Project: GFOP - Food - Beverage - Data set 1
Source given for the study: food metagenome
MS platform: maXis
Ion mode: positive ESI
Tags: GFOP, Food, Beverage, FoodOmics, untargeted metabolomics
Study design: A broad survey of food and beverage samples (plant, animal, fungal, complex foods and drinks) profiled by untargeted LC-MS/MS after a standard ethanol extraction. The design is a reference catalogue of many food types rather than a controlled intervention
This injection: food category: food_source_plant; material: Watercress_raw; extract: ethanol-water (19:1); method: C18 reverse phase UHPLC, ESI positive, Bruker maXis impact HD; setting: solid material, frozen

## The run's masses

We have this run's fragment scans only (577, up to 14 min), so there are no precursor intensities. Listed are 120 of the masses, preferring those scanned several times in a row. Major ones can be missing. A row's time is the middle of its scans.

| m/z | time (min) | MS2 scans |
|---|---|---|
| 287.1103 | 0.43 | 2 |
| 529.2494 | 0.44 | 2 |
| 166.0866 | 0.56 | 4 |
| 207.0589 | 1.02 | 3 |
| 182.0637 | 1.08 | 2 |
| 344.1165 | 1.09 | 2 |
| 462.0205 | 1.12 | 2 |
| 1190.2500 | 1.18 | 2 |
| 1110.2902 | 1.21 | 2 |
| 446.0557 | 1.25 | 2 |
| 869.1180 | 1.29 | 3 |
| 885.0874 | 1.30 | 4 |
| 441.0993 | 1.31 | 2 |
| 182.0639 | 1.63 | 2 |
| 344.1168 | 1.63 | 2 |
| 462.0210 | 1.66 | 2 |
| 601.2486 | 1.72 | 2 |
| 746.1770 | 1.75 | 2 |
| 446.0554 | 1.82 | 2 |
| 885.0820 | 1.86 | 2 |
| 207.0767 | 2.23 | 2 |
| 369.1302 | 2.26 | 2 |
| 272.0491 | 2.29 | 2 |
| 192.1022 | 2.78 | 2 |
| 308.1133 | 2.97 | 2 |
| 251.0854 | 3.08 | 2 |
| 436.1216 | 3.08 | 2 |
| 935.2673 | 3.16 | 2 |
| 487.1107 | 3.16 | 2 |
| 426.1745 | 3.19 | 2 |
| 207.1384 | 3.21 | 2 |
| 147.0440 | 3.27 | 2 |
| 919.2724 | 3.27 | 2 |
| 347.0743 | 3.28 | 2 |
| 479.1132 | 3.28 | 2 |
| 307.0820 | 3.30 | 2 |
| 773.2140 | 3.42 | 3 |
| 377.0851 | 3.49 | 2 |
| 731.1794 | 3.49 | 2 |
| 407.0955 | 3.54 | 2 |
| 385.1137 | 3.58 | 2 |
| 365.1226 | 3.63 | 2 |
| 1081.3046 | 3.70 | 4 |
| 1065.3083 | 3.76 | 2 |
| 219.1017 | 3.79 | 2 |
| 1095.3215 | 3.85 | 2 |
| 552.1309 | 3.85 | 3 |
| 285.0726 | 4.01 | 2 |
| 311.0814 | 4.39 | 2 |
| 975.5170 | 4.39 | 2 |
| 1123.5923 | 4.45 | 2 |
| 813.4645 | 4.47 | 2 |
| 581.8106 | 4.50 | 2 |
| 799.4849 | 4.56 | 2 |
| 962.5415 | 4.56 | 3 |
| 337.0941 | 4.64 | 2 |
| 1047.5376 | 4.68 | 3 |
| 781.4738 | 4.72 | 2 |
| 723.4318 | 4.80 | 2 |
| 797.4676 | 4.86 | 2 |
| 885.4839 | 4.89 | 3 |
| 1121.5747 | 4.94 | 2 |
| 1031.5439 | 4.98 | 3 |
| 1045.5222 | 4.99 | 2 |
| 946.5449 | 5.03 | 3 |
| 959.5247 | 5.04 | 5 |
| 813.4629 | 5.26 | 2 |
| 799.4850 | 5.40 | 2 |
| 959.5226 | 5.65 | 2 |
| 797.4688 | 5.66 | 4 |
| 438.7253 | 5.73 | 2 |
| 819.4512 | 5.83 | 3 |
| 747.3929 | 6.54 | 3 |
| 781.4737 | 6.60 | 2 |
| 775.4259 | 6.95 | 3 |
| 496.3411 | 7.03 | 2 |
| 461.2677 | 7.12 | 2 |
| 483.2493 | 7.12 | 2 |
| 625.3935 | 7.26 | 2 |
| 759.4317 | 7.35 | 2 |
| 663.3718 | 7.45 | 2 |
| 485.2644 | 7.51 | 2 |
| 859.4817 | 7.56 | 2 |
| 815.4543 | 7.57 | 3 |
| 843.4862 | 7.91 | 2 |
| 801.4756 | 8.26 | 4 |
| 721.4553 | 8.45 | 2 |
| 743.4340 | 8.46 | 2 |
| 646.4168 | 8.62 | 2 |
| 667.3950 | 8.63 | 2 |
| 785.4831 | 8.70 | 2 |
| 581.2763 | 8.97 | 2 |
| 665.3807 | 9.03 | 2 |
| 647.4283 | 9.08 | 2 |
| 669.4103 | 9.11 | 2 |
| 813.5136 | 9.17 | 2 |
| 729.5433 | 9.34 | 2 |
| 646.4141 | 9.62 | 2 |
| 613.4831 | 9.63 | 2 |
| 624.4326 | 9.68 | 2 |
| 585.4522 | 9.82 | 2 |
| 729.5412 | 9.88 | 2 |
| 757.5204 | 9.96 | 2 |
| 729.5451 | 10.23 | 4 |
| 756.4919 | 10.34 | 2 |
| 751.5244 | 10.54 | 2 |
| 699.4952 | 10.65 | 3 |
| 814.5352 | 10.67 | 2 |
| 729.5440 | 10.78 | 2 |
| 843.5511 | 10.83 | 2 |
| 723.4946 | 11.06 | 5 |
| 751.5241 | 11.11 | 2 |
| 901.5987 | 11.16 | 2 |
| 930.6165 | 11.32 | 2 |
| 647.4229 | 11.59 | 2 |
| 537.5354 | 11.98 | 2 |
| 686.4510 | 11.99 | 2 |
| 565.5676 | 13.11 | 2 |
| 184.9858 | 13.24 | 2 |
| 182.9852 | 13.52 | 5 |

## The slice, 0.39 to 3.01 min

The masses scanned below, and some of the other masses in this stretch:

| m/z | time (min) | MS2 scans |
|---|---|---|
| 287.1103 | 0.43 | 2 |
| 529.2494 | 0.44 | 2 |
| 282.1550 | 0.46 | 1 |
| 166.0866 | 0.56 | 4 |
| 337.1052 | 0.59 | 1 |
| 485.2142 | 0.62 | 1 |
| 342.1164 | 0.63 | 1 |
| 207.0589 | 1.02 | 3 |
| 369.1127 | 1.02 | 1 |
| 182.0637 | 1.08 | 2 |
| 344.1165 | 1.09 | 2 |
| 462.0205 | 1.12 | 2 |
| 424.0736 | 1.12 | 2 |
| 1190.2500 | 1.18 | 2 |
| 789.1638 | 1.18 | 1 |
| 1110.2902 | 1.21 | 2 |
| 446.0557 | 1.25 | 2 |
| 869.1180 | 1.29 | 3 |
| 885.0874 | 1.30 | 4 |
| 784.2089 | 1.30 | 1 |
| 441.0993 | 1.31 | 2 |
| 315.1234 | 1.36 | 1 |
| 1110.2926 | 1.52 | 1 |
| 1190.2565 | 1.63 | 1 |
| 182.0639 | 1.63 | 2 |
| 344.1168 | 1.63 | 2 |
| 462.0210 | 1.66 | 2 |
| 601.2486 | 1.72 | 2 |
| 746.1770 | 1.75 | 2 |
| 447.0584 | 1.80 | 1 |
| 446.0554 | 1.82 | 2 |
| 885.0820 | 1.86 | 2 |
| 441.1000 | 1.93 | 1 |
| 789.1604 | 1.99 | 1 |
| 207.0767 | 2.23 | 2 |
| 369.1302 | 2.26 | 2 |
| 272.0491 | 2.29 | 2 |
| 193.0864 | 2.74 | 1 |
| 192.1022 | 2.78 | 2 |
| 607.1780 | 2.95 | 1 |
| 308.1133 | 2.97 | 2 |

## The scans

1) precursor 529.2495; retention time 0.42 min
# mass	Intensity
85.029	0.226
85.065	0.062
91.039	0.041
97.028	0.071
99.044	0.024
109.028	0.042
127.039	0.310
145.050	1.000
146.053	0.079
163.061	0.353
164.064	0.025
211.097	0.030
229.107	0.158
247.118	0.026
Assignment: Ion formula C22H41O14+; adduct and structure open. (p = 0.97)

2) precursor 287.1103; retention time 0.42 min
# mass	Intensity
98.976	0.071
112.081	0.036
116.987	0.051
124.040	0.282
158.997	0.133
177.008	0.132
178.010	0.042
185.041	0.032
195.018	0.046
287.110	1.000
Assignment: Tentative composition C11H20NaO7+. Another ion of the same compound would help confirm this.

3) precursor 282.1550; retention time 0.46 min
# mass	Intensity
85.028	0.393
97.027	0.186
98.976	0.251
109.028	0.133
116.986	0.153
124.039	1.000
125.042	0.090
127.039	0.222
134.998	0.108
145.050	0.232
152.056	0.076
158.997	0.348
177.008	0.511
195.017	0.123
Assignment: Assigned ions: 145.050 C6H9O4+, 124.039 C6H6NO2+, 85.028 C4H5O2+. Tentative composition C11H24NO7+. (p = 0.55).
Structure candidates for C11H20O7 [M+NH4]+, most likely first:
CC(C)CC(=O)OC1OC(CO)C(O)C(O)C1O, p=19%
other, p=81%

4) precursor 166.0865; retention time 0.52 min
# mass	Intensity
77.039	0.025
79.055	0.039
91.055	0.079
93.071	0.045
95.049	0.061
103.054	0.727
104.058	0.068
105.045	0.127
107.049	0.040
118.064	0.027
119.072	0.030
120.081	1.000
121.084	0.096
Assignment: Losses: CH2O2 (formic acid (or H2O + CO)) to 120.081, C2H5NO2 (glycine) to 91.055. Diagnostic: 120.081 phenylalanine immonium, 91.055 benzyl/tropylium. Level 2: Phenylalanine | C9H11NO2 | [M+H]+ | NC(Cc1ccccc1)C(=O)O

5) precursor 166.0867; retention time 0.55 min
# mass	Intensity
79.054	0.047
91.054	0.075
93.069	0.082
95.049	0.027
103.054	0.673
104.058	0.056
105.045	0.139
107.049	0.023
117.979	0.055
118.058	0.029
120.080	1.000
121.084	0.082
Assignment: Peaks explained: 120.080 C8H10N+, 103.054 C8H7+. C9H11NO2, seen as [M+H]+. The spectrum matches Phenylalanine, c1(CC(N)C(=O)O)ccccc1 (MSI level 2).

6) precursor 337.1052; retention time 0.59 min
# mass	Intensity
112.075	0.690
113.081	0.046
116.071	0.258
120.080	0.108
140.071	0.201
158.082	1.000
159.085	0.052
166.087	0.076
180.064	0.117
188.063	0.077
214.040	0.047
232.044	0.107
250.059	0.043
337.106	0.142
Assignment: Small ions: 158.082 C7H12NO3+, 140.071 C7H10NO2+, 116.071 C5H10NO2+, 112.075 C6H10NO+. No confident formula. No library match.

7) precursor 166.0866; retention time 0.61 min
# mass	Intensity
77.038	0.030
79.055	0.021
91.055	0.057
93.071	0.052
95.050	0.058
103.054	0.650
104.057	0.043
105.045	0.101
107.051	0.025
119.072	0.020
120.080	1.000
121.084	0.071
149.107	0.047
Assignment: Losses: CH2O2 (formic acid (or H2O + CO)) to 120.080. Diagnostic: 120.080 phenylalanine immonium. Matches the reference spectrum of Phenylalanine. Formula C9H11NO2, ion [M+H]+, structure NC(Cc1ccccc1)C(=O)O.

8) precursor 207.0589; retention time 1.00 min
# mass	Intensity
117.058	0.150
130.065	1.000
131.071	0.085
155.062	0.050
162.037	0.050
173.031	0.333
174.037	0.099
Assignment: Peaks explained: 162.037 C9H8NS+, 130.065 C9H8N+. Likely formula C10H10N2OS ([M+H]+, ion C10H11N2OS+). (p = 0.96).
Structure candidates for C10H10N2OS [M+H]+, most likely first:
N-hydroxy-2-(1H-indol-3-yl)ethanethioamide, ON=C(S)Cc1c[nH]c2ccccc12, p=41%
other, p=59%

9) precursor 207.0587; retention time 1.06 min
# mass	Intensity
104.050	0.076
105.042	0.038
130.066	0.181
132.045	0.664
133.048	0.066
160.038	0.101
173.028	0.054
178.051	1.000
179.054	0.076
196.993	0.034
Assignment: Ion formula C10H11N2OS+; adduct and structure open. A better scan would help confirm this. Much of the strong signal is not assigned to this ion.

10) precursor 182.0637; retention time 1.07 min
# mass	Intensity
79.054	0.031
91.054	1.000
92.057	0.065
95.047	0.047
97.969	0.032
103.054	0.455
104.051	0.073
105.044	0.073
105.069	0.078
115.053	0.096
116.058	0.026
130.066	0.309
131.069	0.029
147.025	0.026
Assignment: Tentative composition C9H12NOS+. The call may need more than this one scan. (p = 0.80).
Structure candidates for C9H11NOS [M+H]+, most likely first:
N-hydroxy-3-phenylpropanethioamide, ONC(=S)CCc1ccccc1, p=35%
other, p=65%

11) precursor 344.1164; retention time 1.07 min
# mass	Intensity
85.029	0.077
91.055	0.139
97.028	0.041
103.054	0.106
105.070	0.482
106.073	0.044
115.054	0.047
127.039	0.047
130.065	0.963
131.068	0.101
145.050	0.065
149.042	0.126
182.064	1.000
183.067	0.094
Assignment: Mass differences fit C6H10O5 to 182.064. Assigned product ions: 182.064 C9H12NOS+, 130.065 C9H8N+, 105.070 C8H9+. [M+H]+ of C15H21NO6S; a weak lead is Desulfogluconasturtiin, OCC1OC(SC(CCc2ccccc2)=NO)C(O)C(O)C1O or something close to it. (p = 0.53).
Structure candidates for C15H21NO6S [M+H]+, most likely first:
Desulfogluconasturtiin, OCC1OC(SC(CCc2ccccc2)=NO)C(O)C(O)C1O, p=43%
other, p=57%

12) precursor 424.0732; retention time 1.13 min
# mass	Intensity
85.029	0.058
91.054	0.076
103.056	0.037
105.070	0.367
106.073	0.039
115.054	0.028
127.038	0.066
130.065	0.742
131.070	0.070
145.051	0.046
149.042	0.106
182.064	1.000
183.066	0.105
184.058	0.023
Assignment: Fragment formulas: 182.064 C9H12NOS+, 149.042 C9H9S+, 130.065 C9H8N+, 127.038 C6H7O3+, 105.070 C8H9+, 91.054 C7H7+. Putatively Gluconasturtiin (C15H21NO9S2, [M+H]+): O=S(=O)(O)ON=C(CCc1ccccc1)SC1OC(CO)C(O)C(O)C1O

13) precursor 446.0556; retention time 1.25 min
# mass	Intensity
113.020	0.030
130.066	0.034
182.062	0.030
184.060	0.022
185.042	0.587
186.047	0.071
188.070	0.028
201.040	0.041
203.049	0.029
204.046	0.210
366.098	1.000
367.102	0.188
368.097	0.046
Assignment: Fragments: 366.098 C15H21NNaO6S+, 204.046 C9H11NNaOS+. Likely formula C15H21NO9S2 ([M+Na]+, ion C15H21NNaO9S2+). (p = 1.00).
Structure candidates for C15H21NO9S2 [M+Na]+, most likely first:
Gluconasturtiin, O=S(=O)(O)ON=C(CCc1ccccc1)SC1OC(CO)C(O)C(O)C1O, p=15%
O=S(=O)(O)OC(CCc1ccccc1)=NSC1OC(CO)C(O)C(O)C1O, p=11%
O=S(=O)(O)OC(=NCCc1ccccc1)SC1OC(CO)C(O)C(O)C1O, p=5%
other, p=69%

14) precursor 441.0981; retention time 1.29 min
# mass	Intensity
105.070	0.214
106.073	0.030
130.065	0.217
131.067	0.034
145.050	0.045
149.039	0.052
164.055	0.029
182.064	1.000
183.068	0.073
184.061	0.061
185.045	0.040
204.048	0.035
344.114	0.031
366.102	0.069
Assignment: Elutes with scan 13, and the two masses fit one molecule, C15H21NO9S2, as [M+Na]+ there and [M+NH4]+ here. [M+NH4]+ of C15H21NO9S2; a weak lead is Gluconasturtiin, O=S(=O)(O)ON=C(CCc1ccccc1)SC1OC(CO)C(O)C(O)C1O or something close to it. (p = 0.57).
Structure candidates for C15H21NO9S2 [M+NH4]+, most likely first:
Gluconasturtiin, O=S(=O)(O)ON=C(CCc1ccccc1)SC1OC(CO)C(O)C(O)C1O, p=13%
O=S(=O)(O)OC(CCc1ccccc1)=NSC1OC(CO)C(O)C(O)C1O, p=5%
other, p=82%

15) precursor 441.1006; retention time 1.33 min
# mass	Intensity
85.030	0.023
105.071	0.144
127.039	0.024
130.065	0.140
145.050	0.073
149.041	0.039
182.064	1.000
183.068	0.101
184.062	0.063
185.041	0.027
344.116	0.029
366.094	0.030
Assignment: Appears at about the same time as scan 13, and the two masses fit one molecule, C15H21NO9S2, as [M+Na]+ there and [M+NH4]+ here. Fragments: 182.064 C9H12NOS+, 130.065 C9H8N+, 105.071 C8H9+. Level 2: Gluconasturtiin | C15H21NO9S2 | [M+NH4]+ | O=S(=O)(O)ON=C(CCc1ccccc1)SC1OC(CO)C(O)C(O)C1O Isomers are not excluded.

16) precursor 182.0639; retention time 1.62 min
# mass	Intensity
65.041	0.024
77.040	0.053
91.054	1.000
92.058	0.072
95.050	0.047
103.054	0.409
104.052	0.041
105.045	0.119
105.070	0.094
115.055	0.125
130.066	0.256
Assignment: Fragments: 103.054 C8H7+, 91.054 C7H7+. Ion formula C9H12NOS+; adduct and structure open. (p = 1.00)

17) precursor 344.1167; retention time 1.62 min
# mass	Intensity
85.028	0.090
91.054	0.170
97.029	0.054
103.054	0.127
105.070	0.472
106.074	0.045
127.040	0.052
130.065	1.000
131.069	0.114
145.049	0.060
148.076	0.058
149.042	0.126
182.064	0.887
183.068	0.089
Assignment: Mass differences fit C6H10O5 to 182.064. Assigned product ions: 182.064 C9H12NOS+, 130.065 C9H8N+. [M+H]+ of C15H21NO6S; a weak lead is Desulfogluconasturtiin, OCC1OC(SC(CCc2ccccc2)=NO)C(O)C(O)C1O or something close to it. (p = 0.53). Likely class: Organooxygen compounds.
Structure candidates for C15H21NO6S [M+H]+, most likely first:
Desulfogluconasturtiin, OCC1OC(SC(CCc2ccccc2)=NO)C(O)C(O)C1O, p=43%
other, p=57%

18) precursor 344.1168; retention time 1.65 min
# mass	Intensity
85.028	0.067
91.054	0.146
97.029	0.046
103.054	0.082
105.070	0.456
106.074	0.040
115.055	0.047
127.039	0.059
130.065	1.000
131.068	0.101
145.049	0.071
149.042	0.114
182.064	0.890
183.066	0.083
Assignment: Mass differences fit C6H10O5 to 182.064. Peaks explained: 182.064 C9H12NOS+, 149.042 C9H9S+, 130.065 C9H8N+, 105.070 C8H9+, 103.054 C8H7+, 91.054 C7H7+. [M+H]+ of C15H21NO6S; a weak lead is Desulfogluconasturtiin, OCC1OC(SC(CCc2ccccc2)=NO)C(O)C(O)C1O or something close to it. (p = 0.53). Likely class: Organooxygen compounds.
Structure candidates for C15H21NO6S [M+H]+, most likely first:
Desulfogluconasturtiin, OCC1OC(SC(CCc2ccccc2)=NO)C(O)C(O)C1O, p=43%
other, p=57%

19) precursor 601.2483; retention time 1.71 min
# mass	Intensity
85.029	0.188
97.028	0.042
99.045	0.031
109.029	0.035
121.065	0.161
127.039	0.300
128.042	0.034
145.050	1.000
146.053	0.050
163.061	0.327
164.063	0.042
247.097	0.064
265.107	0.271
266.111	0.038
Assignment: Small ions: 145.050 C6H9O4+, 127.039 C6H7O3+, 121.065 C8H9O+, 85.029 C4H5O2+. No confident formula. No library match.

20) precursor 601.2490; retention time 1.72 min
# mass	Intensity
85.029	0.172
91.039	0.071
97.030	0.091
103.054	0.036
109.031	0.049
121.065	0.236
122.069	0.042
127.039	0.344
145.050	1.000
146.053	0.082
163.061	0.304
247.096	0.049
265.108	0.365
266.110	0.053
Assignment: Small ions: 145.050 C6H9O4+, 127.039 C6H7O3+, 121.065 C8H9O+, 91.039 C3H7O3+, 85.029 C4H5O2+. No confident formula. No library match.

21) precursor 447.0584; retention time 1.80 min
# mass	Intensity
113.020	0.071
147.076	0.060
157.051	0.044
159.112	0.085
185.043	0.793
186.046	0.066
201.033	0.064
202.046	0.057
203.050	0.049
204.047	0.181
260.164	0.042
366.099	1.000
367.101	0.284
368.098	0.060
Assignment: Likely formula C15H21NO9S2 ([M+Na]+, ion C15H21NNaO9S2+). (p = 0.90) Likely class: Organooxygen compounds. What was isolated is the M+1 isotope of that ion.

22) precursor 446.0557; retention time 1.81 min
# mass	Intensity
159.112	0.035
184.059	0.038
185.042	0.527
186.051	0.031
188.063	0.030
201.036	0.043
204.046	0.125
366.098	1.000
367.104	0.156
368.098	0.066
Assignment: Assigned ions: 366.098 C15H21NNaO6S+, 204.046 C9H11NNaOS+. Likely formula C15H21NO9S2 ([M+Na]+, ion C15H21NNaO9S2+). (p = 1.00).
Structure candidates for C15H21NO9S2 [M+Na]+, most likely first:
Gluconasturtiin, O=S(=O)(O)ON=C(CCc1ccccc1)SC1OC(CO)C(O)C(O)C1O, p=15%
O=S(=O)(O)OC(CCc1ccccc1)=NSC1OC(CO)C(O)C(O)C1O, p=11%
O=S(=O)(O)OC(=NCCc1ccccc1)SC1OC(CO)C(O)C(O)C1O, p=5%
other, p=69%

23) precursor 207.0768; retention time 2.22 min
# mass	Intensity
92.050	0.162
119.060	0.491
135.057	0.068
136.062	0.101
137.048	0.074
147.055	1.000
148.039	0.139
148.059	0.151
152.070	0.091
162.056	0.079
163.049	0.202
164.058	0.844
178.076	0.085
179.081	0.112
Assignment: Fragments: 163.049 C8H7N2O2+, 152.070 C8H10NO2+, 148.039 C8H6NO2+, 147.055 C8H7N2O+, 119.060 C7H7N2+, 92.050 C6H6N+. Ion formula C10H11N2O3+; adduct and structure open. (p = 0.99)

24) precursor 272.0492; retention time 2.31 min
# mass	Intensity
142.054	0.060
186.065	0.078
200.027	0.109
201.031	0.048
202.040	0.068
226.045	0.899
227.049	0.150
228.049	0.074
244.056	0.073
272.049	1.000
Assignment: Mass differences fit CH2O2 to 226.045. Ion formula C13H10N3O2S+; adduct and structure open.

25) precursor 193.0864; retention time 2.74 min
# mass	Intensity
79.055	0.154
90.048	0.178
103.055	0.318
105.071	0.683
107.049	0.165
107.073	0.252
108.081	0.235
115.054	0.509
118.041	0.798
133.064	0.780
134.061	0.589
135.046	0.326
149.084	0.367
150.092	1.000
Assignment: Mass differences fit C2H4O2 to 133.064. Ion formula C11H13O3+; adduct and structure open. (p = 0.91).
Structure candidates for C11H12O3 [M+H]+, most likely first:
2,6-dimethoxy-4-prop-1-ynylphenol, CC#Cc1cc(OC)c(O)c(OC)c1, p=16%
other, p=84%

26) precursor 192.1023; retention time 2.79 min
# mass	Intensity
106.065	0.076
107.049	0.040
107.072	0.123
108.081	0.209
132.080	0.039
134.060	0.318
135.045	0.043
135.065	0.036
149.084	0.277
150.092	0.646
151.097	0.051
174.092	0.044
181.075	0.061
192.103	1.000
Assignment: Fragments: 174.092 C11H12NO+, 150.092 C9H12NO+, 135.045 C8H7O2+, 134.060 C8H8NO+, 108.081 C7H10N+, 106.065 C7H8N+. Ion formula C11H14NO2+; adduct and structure open. (p = 1.00)

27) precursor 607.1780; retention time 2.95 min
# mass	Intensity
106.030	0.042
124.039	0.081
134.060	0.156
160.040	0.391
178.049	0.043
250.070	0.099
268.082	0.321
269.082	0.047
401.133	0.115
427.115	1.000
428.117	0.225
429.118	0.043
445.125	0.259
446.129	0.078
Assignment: Mass differences fit C6H10O5 to 445.125, C6H12O6 to 427.115. Small ions: 124.039 C6H6NO2+. No confident formula. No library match.

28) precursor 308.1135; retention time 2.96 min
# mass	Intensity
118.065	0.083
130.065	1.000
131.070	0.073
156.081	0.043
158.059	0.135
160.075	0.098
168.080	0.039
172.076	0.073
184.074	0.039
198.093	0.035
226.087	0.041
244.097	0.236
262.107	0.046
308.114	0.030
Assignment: Assigned product ions: 244.097 C14H14NO3+, 130.065 C9H8N+. Likely formula C15H17NO6 ([M+H]+, ion C15H18NO6+). (p = 0.98)

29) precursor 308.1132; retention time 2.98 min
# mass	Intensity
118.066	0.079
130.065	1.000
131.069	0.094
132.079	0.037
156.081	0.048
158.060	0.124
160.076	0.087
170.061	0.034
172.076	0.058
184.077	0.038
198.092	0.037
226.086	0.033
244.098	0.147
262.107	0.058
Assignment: Assigned ions: 160.076 C10H10NO+, 158.060 C10H8NO+, 130.065 C9H8N+, 118.066 C8H8N+. Likely formula C15H17NO6 ([M+H]+, ion C15H18NO6+). (p = 0.98)

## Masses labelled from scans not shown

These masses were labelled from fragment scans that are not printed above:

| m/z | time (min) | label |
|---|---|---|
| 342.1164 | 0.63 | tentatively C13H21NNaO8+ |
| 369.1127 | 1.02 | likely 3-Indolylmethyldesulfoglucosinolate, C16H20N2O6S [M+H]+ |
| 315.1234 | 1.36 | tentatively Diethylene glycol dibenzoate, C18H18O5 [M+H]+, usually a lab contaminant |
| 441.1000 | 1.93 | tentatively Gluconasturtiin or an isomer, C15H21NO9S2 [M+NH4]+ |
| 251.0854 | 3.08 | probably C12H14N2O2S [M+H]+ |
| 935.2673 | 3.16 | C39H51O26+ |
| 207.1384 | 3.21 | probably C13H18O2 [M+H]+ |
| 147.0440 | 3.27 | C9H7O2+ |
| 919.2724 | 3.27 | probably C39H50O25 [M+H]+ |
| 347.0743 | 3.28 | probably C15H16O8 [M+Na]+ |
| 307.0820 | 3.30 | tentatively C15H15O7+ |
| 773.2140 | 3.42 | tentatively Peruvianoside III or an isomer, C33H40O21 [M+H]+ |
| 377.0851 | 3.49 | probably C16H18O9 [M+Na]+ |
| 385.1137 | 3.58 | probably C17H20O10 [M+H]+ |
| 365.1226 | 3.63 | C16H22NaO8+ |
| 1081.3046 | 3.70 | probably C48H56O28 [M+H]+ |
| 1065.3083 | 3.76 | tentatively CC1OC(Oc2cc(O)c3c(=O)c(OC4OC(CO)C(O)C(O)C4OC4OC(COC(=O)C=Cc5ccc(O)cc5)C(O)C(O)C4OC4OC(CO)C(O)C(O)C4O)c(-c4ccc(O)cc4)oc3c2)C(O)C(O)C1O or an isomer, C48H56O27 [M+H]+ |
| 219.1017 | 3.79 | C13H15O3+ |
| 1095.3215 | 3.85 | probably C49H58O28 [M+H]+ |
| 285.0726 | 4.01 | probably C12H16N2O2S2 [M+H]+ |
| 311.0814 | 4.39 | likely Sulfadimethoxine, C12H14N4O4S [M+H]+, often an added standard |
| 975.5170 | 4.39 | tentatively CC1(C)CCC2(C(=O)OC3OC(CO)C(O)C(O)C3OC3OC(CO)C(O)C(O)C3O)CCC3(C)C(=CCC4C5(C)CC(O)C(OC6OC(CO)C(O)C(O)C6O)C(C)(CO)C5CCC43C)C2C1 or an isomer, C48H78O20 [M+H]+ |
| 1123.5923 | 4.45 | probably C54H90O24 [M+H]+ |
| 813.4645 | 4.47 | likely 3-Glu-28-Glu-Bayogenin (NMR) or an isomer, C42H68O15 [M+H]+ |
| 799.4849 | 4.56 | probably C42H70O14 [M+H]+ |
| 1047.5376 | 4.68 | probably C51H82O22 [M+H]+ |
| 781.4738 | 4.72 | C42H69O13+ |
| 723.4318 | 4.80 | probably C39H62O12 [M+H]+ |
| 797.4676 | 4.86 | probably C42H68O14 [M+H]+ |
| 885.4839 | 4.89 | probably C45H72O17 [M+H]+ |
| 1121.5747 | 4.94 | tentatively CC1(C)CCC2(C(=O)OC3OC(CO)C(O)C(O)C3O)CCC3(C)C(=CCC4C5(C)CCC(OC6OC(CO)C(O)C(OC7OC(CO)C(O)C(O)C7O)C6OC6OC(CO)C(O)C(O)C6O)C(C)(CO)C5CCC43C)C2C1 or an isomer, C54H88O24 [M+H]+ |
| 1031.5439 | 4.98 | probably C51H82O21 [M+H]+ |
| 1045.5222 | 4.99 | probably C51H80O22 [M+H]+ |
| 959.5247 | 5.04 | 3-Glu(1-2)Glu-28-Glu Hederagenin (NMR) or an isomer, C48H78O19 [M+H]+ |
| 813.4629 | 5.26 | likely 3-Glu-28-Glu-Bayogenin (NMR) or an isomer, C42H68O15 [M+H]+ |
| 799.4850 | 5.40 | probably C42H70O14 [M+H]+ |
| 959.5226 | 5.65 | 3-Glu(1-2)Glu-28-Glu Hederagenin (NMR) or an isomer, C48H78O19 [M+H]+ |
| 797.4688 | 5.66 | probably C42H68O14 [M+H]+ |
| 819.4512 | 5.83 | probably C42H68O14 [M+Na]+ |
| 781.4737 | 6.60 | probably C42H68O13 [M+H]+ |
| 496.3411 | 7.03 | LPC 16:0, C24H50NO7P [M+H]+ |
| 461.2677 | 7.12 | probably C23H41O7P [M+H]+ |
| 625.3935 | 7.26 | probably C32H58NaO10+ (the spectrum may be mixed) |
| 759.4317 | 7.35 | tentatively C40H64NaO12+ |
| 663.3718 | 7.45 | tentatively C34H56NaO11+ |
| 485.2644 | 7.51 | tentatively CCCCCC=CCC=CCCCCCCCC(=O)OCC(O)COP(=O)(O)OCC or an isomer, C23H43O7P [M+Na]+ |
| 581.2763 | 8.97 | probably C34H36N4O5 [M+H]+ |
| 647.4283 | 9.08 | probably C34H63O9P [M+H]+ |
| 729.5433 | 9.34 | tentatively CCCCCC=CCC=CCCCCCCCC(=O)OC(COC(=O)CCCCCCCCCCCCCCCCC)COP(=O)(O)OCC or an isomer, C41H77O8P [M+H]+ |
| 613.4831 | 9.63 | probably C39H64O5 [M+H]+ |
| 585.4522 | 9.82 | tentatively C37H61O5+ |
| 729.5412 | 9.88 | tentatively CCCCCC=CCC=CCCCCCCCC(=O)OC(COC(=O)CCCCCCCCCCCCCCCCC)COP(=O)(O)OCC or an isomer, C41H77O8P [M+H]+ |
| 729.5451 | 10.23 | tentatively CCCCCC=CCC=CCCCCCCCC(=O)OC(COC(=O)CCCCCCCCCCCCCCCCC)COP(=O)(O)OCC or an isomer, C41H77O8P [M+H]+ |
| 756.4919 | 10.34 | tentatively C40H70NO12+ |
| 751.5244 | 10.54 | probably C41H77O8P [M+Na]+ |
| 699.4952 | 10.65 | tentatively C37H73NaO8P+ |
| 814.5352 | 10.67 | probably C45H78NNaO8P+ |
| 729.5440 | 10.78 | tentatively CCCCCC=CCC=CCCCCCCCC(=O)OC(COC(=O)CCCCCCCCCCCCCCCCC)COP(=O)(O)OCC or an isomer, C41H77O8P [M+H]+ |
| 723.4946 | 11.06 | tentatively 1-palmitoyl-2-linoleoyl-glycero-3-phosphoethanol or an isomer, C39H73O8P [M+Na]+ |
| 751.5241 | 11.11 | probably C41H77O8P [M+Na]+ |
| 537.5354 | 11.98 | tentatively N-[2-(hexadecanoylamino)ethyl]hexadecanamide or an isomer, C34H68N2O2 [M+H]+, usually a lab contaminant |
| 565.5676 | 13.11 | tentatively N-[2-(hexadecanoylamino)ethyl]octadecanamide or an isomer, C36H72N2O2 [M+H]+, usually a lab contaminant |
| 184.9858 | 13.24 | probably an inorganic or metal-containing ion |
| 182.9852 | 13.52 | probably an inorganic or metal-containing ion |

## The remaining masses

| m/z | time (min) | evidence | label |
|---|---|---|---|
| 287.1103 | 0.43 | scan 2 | tentatively C11H20NaO7+ |
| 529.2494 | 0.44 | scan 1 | C22H41O14+ |
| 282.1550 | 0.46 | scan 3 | tentatively C11H24NO7+ |
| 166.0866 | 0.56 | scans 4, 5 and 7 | putatively Phenylalanine, C9H11NO2 [M+H]+ |
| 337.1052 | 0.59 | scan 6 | unknown |
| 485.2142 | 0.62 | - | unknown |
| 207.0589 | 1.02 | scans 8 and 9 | probably C10H10N2OS [M+H]+ |
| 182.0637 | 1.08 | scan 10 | tentatively C9H12NOS+ |
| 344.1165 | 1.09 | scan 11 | tentatively Desulfogluconasturtiin or an isomer, C15H21NO6S [M+H]+ |
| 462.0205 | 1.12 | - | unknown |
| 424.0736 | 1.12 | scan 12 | putatively Gluconasturtiin, C15H21NO9S2 [M+H]+ |
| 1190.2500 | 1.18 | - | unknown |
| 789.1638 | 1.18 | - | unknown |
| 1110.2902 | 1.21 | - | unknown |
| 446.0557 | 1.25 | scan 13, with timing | probably [M+Na]+ of the molecule that gives 441.0993 (putatively Gluconasturtiin) |
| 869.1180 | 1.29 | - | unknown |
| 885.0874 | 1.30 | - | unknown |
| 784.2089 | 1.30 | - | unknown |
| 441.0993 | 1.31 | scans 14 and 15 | putatively Gluconasturtiin, C15H21NO9S2 [M+NH4]+ |
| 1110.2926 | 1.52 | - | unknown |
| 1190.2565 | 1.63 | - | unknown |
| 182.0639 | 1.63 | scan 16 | C9H12NOS+ |
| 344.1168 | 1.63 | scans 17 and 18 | tentatively Desulfogluconasturtiin or an isomer, C15H21NO6S [M+H]+ |
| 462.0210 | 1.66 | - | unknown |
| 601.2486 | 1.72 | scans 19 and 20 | unknown |
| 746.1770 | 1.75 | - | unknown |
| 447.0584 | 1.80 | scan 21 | perhaps an isotope peak of C15H21NNaO9S2+ |
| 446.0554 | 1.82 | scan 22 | probably C15H21NO9S2 [M+Na]+ |
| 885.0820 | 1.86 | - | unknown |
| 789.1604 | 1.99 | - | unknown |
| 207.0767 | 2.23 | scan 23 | C10H11N2O3+ |
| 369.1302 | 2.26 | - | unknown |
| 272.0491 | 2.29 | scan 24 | probably C13H10N3O2S+ |
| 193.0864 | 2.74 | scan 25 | C11H13O3+ |
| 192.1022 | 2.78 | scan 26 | C11H14NO2+ |
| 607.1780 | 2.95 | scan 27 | unknown |
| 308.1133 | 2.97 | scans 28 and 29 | probably C15H17NO6 [M+H]+ |
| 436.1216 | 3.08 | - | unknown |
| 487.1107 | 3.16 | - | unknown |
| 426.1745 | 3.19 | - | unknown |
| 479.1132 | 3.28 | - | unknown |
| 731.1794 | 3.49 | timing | probably [2M+Na]+ of the molecule that gives 377.0851 (C16H18O9) |
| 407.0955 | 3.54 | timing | probably [M+Na]+ of the molecule that gives 385.1137 (C17H20O10) |
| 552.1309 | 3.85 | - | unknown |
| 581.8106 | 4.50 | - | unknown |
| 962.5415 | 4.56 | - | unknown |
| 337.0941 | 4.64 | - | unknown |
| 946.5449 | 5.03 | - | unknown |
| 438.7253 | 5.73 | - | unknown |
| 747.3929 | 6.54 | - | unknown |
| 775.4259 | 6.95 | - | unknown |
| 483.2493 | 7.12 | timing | probably [M+Na]+ of the molecule that gives 461.2677 (C23H41O7P) |
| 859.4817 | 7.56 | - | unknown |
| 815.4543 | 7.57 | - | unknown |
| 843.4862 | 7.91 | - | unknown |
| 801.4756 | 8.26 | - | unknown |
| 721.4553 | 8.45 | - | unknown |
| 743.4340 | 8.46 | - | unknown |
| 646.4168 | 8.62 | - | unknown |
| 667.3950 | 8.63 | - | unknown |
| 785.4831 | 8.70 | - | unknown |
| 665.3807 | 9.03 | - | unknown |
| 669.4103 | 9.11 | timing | probably [M+Na]+ of the molecule that gives 647.4283 (C34H63O9P) |
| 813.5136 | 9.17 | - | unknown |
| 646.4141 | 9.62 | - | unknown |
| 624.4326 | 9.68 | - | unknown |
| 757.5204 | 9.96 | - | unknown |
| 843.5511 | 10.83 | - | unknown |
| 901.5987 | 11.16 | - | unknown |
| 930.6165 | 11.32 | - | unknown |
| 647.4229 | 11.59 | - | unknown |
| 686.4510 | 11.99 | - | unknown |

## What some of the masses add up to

- At 1.31 min, 2 masses probably come from one molecule, putatively Gluconasturtiin (C15H21NO9S2): 441.0993 [M+NH4]+ and 446.0557 [M+Na]+.
- At 3.49 min, 2 masses probably come from one molecule, C16H18O9: 377.0851 [M+Na]+ and 731.1794 [2M+Na]+.
- At 3.58 min, 2 masses probably come from one molecule, C17H20O10: 385.1137 [M+H]+ and 407.0955 [M+Na]+.
- At 7.12 min, 2 masses probably come from one molecule, C23H41O7P: 461.2677 [M+H]+ and 483.2493 [M+Na]+.
- At 9.08 min, 2 masses probably come from one molecule, C34H63O9P: 647.4283 [M+H]+ and 669.4103 [M+Na]+.